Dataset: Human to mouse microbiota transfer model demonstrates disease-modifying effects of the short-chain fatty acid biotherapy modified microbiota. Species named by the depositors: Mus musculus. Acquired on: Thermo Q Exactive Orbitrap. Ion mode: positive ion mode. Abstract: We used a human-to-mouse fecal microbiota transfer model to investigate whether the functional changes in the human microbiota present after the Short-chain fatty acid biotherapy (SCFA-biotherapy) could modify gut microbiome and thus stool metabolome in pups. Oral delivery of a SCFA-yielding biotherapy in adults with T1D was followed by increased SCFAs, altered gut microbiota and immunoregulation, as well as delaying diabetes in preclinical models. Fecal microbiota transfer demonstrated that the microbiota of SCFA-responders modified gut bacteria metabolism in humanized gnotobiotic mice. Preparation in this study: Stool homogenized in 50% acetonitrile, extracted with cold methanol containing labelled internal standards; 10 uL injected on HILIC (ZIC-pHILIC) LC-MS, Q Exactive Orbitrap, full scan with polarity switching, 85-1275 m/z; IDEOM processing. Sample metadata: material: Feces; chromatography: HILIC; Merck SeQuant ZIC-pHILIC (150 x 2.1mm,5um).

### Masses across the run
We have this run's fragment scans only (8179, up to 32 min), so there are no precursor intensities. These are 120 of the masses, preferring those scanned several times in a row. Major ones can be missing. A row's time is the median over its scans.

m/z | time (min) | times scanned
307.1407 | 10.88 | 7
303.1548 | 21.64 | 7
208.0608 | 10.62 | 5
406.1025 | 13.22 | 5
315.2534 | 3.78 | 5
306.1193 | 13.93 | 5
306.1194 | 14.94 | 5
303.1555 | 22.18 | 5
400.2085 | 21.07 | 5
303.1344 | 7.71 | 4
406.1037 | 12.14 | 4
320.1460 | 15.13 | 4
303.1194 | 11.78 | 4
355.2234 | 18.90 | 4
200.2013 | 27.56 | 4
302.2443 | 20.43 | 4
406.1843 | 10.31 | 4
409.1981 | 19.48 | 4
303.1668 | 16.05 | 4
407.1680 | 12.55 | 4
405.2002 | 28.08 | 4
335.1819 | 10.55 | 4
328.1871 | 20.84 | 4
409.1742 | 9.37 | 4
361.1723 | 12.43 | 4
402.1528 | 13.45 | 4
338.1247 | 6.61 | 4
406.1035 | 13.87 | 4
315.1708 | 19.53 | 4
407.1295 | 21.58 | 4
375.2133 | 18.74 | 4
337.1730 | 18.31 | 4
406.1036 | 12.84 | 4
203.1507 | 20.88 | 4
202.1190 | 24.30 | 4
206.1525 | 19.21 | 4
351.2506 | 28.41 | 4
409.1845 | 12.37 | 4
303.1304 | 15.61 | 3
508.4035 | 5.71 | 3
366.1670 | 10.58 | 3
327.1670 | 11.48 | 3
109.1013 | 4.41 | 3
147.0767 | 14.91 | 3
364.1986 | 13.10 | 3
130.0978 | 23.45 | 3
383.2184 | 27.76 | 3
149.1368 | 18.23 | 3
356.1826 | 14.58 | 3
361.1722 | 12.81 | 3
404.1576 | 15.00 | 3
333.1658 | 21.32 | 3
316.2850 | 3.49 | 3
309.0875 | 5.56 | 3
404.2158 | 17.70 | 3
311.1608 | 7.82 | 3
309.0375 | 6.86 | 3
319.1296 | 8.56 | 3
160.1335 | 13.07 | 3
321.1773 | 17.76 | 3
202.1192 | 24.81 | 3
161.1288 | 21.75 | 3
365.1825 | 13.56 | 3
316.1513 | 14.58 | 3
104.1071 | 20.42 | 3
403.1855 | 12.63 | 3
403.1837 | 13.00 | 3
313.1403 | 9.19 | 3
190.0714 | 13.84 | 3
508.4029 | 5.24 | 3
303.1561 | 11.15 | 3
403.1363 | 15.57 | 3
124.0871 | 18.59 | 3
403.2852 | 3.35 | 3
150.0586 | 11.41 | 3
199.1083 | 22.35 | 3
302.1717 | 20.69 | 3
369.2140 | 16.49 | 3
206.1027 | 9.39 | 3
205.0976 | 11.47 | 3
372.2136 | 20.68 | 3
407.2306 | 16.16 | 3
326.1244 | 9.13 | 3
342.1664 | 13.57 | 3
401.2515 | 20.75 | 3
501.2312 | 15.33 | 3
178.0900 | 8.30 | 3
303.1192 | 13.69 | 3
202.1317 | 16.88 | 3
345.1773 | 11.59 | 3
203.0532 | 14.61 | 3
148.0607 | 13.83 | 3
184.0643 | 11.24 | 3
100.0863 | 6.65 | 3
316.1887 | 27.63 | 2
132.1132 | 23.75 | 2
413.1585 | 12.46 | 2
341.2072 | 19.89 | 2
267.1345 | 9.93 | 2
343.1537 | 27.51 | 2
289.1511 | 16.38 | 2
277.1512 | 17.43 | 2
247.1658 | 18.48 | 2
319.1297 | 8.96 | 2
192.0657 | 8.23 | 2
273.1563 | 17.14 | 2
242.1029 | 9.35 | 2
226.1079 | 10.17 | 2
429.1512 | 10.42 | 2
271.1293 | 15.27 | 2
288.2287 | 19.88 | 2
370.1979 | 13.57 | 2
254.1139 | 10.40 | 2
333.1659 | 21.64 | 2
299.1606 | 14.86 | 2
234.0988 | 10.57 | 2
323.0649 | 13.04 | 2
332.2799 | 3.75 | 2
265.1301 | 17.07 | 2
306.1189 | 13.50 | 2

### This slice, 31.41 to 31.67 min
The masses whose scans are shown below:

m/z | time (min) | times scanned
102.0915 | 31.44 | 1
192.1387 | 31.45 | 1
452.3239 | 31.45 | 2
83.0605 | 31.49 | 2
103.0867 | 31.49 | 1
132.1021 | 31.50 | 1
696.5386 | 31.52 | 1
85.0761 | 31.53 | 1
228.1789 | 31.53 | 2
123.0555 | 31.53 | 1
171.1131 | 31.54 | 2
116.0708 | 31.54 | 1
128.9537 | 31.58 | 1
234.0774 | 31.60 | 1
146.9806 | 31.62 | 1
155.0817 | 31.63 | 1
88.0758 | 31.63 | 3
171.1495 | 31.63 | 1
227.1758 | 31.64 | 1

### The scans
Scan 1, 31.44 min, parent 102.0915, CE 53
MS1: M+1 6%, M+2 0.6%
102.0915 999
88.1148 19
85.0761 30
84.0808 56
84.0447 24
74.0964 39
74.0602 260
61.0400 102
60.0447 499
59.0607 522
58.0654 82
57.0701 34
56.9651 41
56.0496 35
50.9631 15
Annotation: Ion formula C5H12NO+; adduct and structure open.
Annotated peaks:
102.0915 C5H12NO+ precursor
84.0808 C5H10N+ (loss of H2O)
74.0964 C4H12N+ (loss of CO)
74.0602 C3H8NO+ (loss of C2H4)
60.0447 C2H6NO+ (loss of C3H6)
58.0654 C3H8N+ (loss of C2H4O)
57.0701 C4H9+ (loss of CH3NO)
56.0496 C3H6N+ (loss of C2H6O)

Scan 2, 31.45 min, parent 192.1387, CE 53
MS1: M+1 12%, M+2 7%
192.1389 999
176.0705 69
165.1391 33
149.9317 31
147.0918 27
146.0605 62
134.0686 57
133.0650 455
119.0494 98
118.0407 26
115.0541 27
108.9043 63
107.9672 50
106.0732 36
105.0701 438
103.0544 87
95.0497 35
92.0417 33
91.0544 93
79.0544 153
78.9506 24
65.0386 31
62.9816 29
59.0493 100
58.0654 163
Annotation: Ion formula C12H18NO+; adduct and structure open.
Annotated peaks:
192.1389 C12H18NO+ precursor
133.0650 C9H9O+ (loss of C3H9N)
119.0494 C8H7O+ (loss of C4H11N)
115.0541 C9H7+
105.0701 C8H9+ (loss of C4H9NO)
103.0544 C8H7+ (loss of C4H11NO)
95.0497 C6H7O+ (loss of C6H11N)
91.0544 C7H7+
79.0544 C6H7+
65.0386 C5H5+
59.0493 C3H7O+
58.0654 C3H8N+

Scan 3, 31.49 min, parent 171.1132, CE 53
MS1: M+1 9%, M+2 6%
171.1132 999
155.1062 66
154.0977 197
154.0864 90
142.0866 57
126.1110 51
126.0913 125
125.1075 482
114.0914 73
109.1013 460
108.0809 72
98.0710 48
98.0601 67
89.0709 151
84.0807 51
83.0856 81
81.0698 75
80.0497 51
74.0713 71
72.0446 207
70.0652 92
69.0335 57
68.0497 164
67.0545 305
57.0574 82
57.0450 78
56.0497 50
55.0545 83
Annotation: Ion formula C8H15N2O2+; adduct and structure open.
Annotated peaks:
171.1132 C8H15N2O2+ precursor
154.0864 C8H12NO2+ (loss of NH3)
142.0866 C7H12NO2+ (loss of CH3N)
126.0913 C7H12NO+ (loss of CH3NO)
125.1075 C7H13N2+ (loss of CH2O2)
114.0914 C6H12NO+ (loss of C2H3NO)
108.0809 C7H10N+ (loss of CH5NO2)
98.0601 C5H8NO+ (loss of C3H7NO)
89.0709 C3H9N2O+ (loss of C5H6O)
84.0807 C5H10N+ (loss of C3H5NO2)
83.0856 C6H11+ (loss of C2H4N2O2)
81.0698 C6H9+ (loss of C2H6N2O2)
80.0497 C5H6N+ (loss of C3H9NO2)
72.0446 C3H6NO+ (loss of C5H9NO)
70.0652 C4H8N+
69.0335 C4H5O+
68.0497 C4H6N+
67.0545 C5H7+
57.0450 C2H5N2+
56.0497 C3H6N+
55.0545 C4H7+

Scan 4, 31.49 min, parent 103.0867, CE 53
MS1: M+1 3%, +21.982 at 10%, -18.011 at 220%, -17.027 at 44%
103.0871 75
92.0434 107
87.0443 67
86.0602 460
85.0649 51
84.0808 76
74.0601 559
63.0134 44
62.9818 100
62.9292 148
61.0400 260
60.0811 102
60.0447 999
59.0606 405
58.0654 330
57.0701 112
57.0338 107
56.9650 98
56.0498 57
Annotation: C4H11N2O+; most likely C4H10N2O as [M+H]+. No structure assigned.
Annotated peaks:
103.0871 C4H11N2O+ precursor
86.0602 C4H8NO+ (loss of NH3)
74.0601 C3H8NO+ (loss of CH3N)
60.0811 C3H10N+ (loss of HNCO)
60.0447 C2H6NO+ (loss of C2H5N)
59.0606 C2H7N2+ (loss of C2H4O)
58.0654 C3H8N+ (loss of CH3NO)
57.0338 C3H5O+ (loss of CH6N2)
56.0498 C3H6N+ (loss of CH5NO)

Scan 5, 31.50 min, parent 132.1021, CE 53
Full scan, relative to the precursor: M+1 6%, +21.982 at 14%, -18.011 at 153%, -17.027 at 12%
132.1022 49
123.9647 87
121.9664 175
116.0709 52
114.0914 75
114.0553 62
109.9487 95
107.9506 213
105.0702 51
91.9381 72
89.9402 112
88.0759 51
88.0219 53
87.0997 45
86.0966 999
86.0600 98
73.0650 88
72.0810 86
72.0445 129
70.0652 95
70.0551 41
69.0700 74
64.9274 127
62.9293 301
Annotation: C6H14NO2+; most likely C6H13NO2 as [M+H]+. No structure assigned.
Structure candidates for C6H13NO2 [M+H]+, most likely first:
Leucine, CC(C)CC(N)C(=O)O 19%
Isoleucine, CCC(C)C(N)C(=O)O 13%
not listed 68%
Annotated peaks:
132.1022 C6H14NO2+ precursor
116.0709 C5H10NO2+ (loss of CH4)
114.0914 C6H12NO+ (loss of H2O)
88.0759 C4H10NO+ (loss of C2H4O)
86.0966 C5H12N+ (loss of CH2O2)
86.0600 C4H8NO+ (loss of C2H6O)
73.0650 C4H9O+ (loss of C2H5NO)
72.0810 C4H10N+ (loss of C2H4O2)
72.0445 C3H6NO+ (loss of C3H8O)
70.0652 C4H8N+ (loss of C2H6O2)
69.0700 C5H9+ (loss of CH5NO2)

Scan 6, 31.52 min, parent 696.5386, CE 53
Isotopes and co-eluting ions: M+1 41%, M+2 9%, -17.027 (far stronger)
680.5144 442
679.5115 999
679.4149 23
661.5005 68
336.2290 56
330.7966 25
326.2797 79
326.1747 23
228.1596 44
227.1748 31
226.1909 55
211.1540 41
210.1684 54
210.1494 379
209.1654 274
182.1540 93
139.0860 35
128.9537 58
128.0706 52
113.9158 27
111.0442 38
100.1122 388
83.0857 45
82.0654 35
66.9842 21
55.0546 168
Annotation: Tentatively O=C1CCCCC(=O)NCCCCCCNC(=O)CCCCC(=O)NCCCCCCNC(=O)CCCCC(=O)NCCCCCCN1 or a related isomer (C36H66N6O6, [M+NH4]+).
Structure candidates for C36H66N6O6 [M+NH4]+, most likely first:
O=C1CCCCC(=O)NCCCCCCNC(=O)CCCCC(=O)NCCCCCCNC(=O)CCCCC(=O)NCCCCCCN1 41%
not listed 59%
Annotated peaks:
679.5115 C36H67N6O6+ (loss of NH3)
661.5005 C36H65N6O5+ (loss of H2O + NH3)
336.2290 C18H30N3O3+
228.1596 C12H22NO3+
226.1909 C12H24N3O+
210.1494 C12H20NO2+
209.1654 C12H21N2O+
182.1540 C11H20NO+
128.0706 C6H10NO2+
100.1122 C6H14N+
83.0857 C6H11+
55.0546 C4H7+

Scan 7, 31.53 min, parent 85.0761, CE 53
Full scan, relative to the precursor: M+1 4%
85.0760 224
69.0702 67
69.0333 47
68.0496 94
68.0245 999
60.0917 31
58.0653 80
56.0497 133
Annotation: C4H9N2+; most likely C4H8N2 as [M+H]+. No structure assigned.

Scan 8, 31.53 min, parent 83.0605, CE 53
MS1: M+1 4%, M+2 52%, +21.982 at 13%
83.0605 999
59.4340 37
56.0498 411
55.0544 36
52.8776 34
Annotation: C4H7N2+; most likely C4H6N2 as [M+H]+. No structure assigned.
Structure candidates for C4H6N2 [M+H]+, most likely first:
Fomepizole, Cc1cn[nH]c1 33%
4-methylimidazole, Cc1cnc[nH]1 6%
N-methylpyrazole, Cn1cccn1 3%
not listed 58%
Annotated peaks:
83.0605 C4H7N2+ precursor
56.0498 C3H6N+ (loss of HCN)

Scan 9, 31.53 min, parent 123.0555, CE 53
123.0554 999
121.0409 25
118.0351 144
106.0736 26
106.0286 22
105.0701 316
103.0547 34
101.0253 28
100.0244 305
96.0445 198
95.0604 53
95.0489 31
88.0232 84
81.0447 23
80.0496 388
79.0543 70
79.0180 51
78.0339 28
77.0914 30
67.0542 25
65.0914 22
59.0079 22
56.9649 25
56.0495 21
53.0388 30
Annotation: Tentatively Nicotinamide, NC(=O)c1cccnc1 (C6H6N2O, [M+H]+). The spectrum may be mixed.

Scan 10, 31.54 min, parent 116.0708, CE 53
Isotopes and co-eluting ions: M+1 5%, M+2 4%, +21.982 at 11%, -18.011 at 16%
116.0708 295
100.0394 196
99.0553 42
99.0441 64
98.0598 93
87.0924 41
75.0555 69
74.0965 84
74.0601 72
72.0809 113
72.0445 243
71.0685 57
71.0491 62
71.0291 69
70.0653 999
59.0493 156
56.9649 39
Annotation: C5H10NO2+; most likely C5H9NO2 as [M+H]+. No structure assigned.
Structure candidates, most likely first:
Proline, O=C(O)C1CCCN1 as [M+H]+ 19%
Tulipalin A, C=C1CCOC1=O as [M+NH4]+ 4%
Allylglycine, C=CCC(N)C(=O)O as [M+H]+ 3%
not listed 74%
Annotated peaks:
116.0708 C5H10NO2+ precursor
100.0394 C4H6NO2+ (loss of CH4)
99.0441 C5H7O2+ (loss of NH3)
98.0598 C5H8NO+ (loss of H2O)
74.0601 C3H8NO+ (loss of C2H2O)
72.0809 C4H10N+ (loss of CO2)
72.0445 C3H6NO+ (loss of C2H4O)
71.0491 C4H7O+ (loss of CH3NO)
70.0653 C4H8N+ (loss of CH2O2)
59.0493 C3H7O+ (loss of C2H3NO)

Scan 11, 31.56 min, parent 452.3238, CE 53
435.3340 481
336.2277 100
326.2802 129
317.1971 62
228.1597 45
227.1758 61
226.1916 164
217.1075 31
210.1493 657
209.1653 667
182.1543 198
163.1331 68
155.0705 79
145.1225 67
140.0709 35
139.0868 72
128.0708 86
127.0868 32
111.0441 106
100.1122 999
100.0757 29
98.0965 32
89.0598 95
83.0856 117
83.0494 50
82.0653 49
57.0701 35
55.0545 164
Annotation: Low-mass fragments fit 163.1331 C8H19O3+, 155.0705 C8H11O3+, 145.1225 C8H17O2+, 139.0868 C7H11N2O+, 128.0708 C6H10NO2+, 111.0441 C6H7O2+, 100.1122 C6H14N+, 89.0598 C4H9O2+, 83.0856 C6H11+, 55.0545 C4H7+. Ranked ion formulas (unconfirmed): C23H42N5O4+ 0.32.

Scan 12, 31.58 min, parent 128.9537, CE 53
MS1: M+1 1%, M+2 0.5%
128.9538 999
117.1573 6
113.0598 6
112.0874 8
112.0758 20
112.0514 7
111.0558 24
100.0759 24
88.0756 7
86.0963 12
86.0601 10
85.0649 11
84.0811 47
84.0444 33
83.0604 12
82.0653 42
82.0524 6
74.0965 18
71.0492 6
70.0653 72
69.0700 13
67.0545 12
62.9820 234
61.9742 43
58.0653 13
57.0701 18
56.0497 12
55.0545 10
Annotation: No annotation.

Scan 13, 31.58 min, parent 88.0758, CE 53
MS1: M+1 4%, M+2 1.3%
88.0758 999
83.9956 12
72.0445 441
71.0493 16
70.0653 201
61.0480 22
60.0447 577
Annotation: C4H10NO+; most likely C4H9NO as [M+H]+. No structure assigned. This scan alone may not settle the call.
Structure candidates for C4H9NO [M+H]+, most likely first:
Dimethylacetamide, CC(=O)N(C)C 34%
N-methoxy-N-methylethenamine, C=CN(C)OC 9%
4-aminobutan-2-one, CC(=O)CCN 7%
not listed 50%
Annotated peaks:
88.0758 C4H10NO+ precursor
72.0445 C3H6NO+ (loss of CH4)
70.0653 C4H8N+ (loss of H2O)
60.0447 C2H6NO+ (loss of C2H4)

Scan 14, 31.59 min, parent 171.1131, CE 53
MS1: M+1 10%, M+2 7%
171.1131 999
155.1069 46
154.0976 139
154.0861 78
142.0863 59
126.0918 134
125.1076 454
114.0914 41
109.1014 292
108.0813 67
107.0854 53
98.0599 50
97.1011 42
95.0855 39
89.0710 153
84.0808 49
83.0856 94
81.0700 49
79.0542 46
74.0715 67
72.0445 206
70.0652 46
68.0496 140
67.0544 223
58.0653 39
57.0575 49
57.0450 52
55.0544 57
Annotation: Ion formula C8H15N2O2+; adduct and structure open.
Annotated peaks:
171.1131 C8H15N2O2+ precursor
154.0861 C8H12NO2+ (loss of NH3)
142.0863 C7H12NO2+ (loss of CH3N)
126.0918 C7H12NO+ (loss of CH3NO)
125.1076 C7H13N2+ (loss of CH2O2)
114.0914 C6H12NO+ (loss of C2H3NO)
108.0813 C7H10N+ (loss of CH5NO2)
98.0599 C5H8NO+ (loss of C3H7NO)
97.1011 C7H13+ (loss of CH2N2O2)
95.0855 C7H11+ (loss of CH4N2O2)
89.0710 C3H9N2O+ (loss of C5H6O)
84.0808 C5H10N+ (loss of C3H5NO2)
83.0856 C6H11+ (loss of C2H4N2O2)
81.0700 C6H9+ (loss of C2H6N2O2)
79.0542 C6H7+ (loss of C2H8N2O2)
72.0445 C3H6NO+ (loss of C5H9NO)
70.0652 C4H8N+
68.0496 C4H6N+
67.0544 C5H7+
58.0653 C3H8N+
57.0450 C2H5N2+
55.0544 C4H7+

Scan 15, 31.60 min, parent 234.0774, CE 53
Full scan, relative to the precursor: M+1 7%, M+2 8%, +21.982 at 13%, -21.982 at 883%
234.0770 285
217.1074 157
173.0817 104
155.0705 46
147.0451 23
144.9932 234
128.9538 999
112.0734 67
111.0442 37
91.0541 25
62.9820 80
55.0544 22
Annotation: Best ion formula, uncertain: C7H17NNaO4S+. Some main peaks are unassigned, so the spectrum may be mixed.

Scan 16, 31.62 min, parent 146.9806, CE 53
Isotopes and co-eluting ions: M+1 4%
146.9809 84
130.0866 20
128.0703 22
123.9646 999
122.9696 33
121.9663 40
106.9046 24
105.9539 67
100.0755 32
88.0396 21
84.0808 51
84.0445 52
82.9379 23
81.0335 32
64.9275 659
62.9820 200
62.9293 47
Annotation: Likely inorganic or metal-containing ion.

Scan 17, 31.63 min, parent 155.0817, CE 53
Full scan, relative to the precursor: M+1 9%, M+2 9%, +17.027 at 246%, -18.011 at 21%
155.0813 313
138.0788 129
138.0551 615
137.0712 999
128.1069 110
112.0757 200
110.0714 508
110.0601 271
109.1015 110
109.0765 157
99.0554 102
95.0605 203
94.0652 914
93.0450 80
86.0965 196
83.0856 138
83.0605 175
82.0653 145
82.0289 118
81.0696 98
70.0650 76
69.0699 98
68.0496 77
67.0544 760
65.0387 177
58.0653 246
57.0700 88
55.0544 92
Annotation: Ion formula C7H11N2O2+; adduct and structure open.
Annotated peaks:
155.0813 C7H11N2O2+ precursor
138.0788 C7H10N2O+•
138.0551 C7H8NO2+ (loss of NH3)
137.0712 C7H9N2O+ (loss of H2O)
112.0757 C6H10NO+ (loss of HNCO)
110.0601 C6H8NO+ (loss of CH3NO)
109.0765 C6H9N2+ (loss of CH2O2)
99.0554 C4H7N2O+ (loss of C3H4O)
95.0605 C5H7N2+ (loss of C2H4O2)
94.0652 C6H8N+ (loss of CH3NO2)
93.0450 C5H5N2+ (loss of C2H6O2)
83.0856 C6H11+ (loss of CN2O2)
83.0605 C4H7N2+ (loss of C3H4O2)
82.0653 C5H8N+ (loss of C2H3NO2)
82.0289 C4H4NO+ (loss of C3H7NO)
81.0696 C6H9+ (loss of CH2N2O2)
70.0650 C4H8N+ (loss of C3H3NO2)
69.0699 C5H9+ (loss of C2H2N2O2)
68.0496 C4H6N+ (loss of C3H5NO2)
67.0544 C5H7+ (loss of C2H4N2O2)
65.0387 C5H5+ (loss of C2H6N2O2)
58.0653 C3H8N+ (loss of C4H3NO2)
57.0700 C4H9+ (loss of C3H2N2O2)
55.0544 C4H7+

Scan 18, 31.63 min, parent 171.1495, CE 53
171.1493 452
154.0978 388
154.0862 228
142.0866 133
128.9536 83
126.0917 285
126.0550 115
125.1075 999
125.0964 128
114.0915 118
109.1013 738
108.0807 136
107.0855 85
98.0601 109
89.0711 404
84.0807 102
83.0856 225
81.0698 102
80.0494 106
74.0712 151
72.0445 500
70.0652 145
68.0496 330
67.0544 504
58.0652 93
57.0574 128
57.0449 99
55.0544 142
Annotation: C9H19N2O+; most likely C9H18N2O as [M+H]+. No structure assigned. The spectrum may be mixed.
Annotated peaks:
171.1493 C9H19N2O+ precursor
126.0917 C7H12NO+ (loss of C2H7N)
125.1075 C7H13N2+ (loss of C2H6O)
125.0964 C8H13O+ (loss of CH6N2)
114.0915 C6H12NO+ (loss of C3H7N)
109.1013 C8H13+ (loss of CH6N2O)
108.0807 C7H10N+
107.0855 C8H11+
98.0601 C5H8NO+ (loss of C4H11N)
89.0711 C3H9N2O+ (loss of C6H10)
84.0807 C5H10N+ (loss of C4H9NO)
83.0856 C6H11+ (loss of C3H8N2O)
81.0698 C6H9+ (loss of C3H10N2O)
80.0494 C5H6N+
72.0445 C3H6NO+ (loss of C6H13N)
70.0652 C4H8N+
68.0496 C4H6N+
67.0544 C5H7+
58.0652 C3H8N+
57.0449 C2H5N2+
55.0544 C4H7+

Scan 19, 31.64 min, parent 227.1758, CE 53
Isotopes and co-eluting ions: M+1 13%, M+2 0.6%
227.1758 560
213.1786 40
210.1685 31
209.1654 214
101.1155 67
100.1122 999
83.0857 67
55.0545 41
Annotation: Ion formula C12H23N2O2+; adduct and structure open.
Annotated peaks:
227.1758 C12H23N2O2+ precursor
209.1654 C12H21N2O+ (loss of H2O)
100.1122 C6H14N+
83.0857 C6H11+
55.0545 C4H7+

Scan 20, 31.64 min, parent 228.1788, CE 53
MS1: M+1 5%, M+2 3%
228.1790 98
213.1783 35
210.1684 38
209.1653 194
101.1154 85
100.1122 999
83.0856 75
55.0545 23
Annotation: Tentatively 1,8-diazacyclotetradecane-2,7-dione, O=C1CCCCC(=O)NCCCCCCN1 (C12H22N2O2, [M+H]+). The selected precursor is its M+1 isotope peak.

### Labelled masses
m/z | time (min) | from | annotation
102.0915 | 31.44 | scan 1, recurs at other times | C5H12NO+ (perhaps background, or a peak's tail)
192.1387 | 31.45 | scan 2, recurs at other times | C12H18NO+ (perhaps background, or a peak's tail)
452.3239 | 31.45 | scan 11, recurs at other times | unknown (perhaps background, or a peak's tail)
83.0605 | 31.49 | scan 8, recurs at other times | probably C4H6N2 [M+H]+ (perhaps background, or a peak's tail)
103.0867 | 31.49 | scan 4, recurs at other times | probably C4H10N2O [M+H]+ (perhaps background, or a peak's tail)
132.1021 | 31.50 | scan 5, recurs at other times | probably C6H13NO2 [M+H]+ (perhaps background, or a peak's tail)
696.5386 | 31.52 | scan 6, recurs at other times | tentatively O=C1CCCCC(=O)NCCCCCCNC(=O)CCCCC(=O)NCCCCCCNC(=O)CCCCC(=O)NCCCCCCN1 or an isomer, C36H66N6O6 [M+NH4]+, usually a lab contaminant (perhaps background, or a peak's tail)
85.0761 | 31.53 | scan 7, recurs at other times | probably C4H8N2 [M+H]+ (perhaps background, or a peak's tail)
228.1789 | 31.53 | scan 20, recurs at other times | perhaps an isotope peak of C12H23N2O2+ (perhaps background, or a peak's tail)
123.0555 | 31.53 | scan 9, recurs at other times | tentatively Nicotinamide, C6H6N2O [M+H]+ (the spectrum may be mixed) (perhaps background, or a peak's tail)
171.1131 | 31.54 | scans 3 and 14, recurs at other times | C8H15N2O2+ (perhaps background, or a peak's tail)
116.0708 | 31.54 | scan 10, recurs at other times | probably C5H9NO2 [M+H]+ (perhaps background, or a peak's tail)
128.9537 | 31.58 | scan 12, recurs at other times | unknown (perhaps background, or a peak's tail)
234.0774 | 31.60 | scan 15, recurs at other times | tentatively C7H17NNaO4S+ (the spectrum may be mixed) (perhaps background, or a peak's tail)
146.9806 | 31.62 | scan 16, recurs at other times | probably an inorganic or metal-containing ion (perhaps background, or a peak's tail)
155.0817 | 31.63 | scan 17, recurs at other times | C7H11N2O2+ (perhaps background, or a peak's tail)
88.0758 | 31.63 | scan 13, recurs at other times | probably C4H9NO [M+H]+ (perhaps background, or a peak's tail)
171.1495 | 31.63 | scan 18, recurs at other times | probably C9H18N2O [M+H]+ (the spectrum may be mixed) (perhaps background, or a peak's tail)
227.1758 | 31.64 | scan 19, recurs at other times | C12H23N2O2+ (perhaps background, or a peak's tail)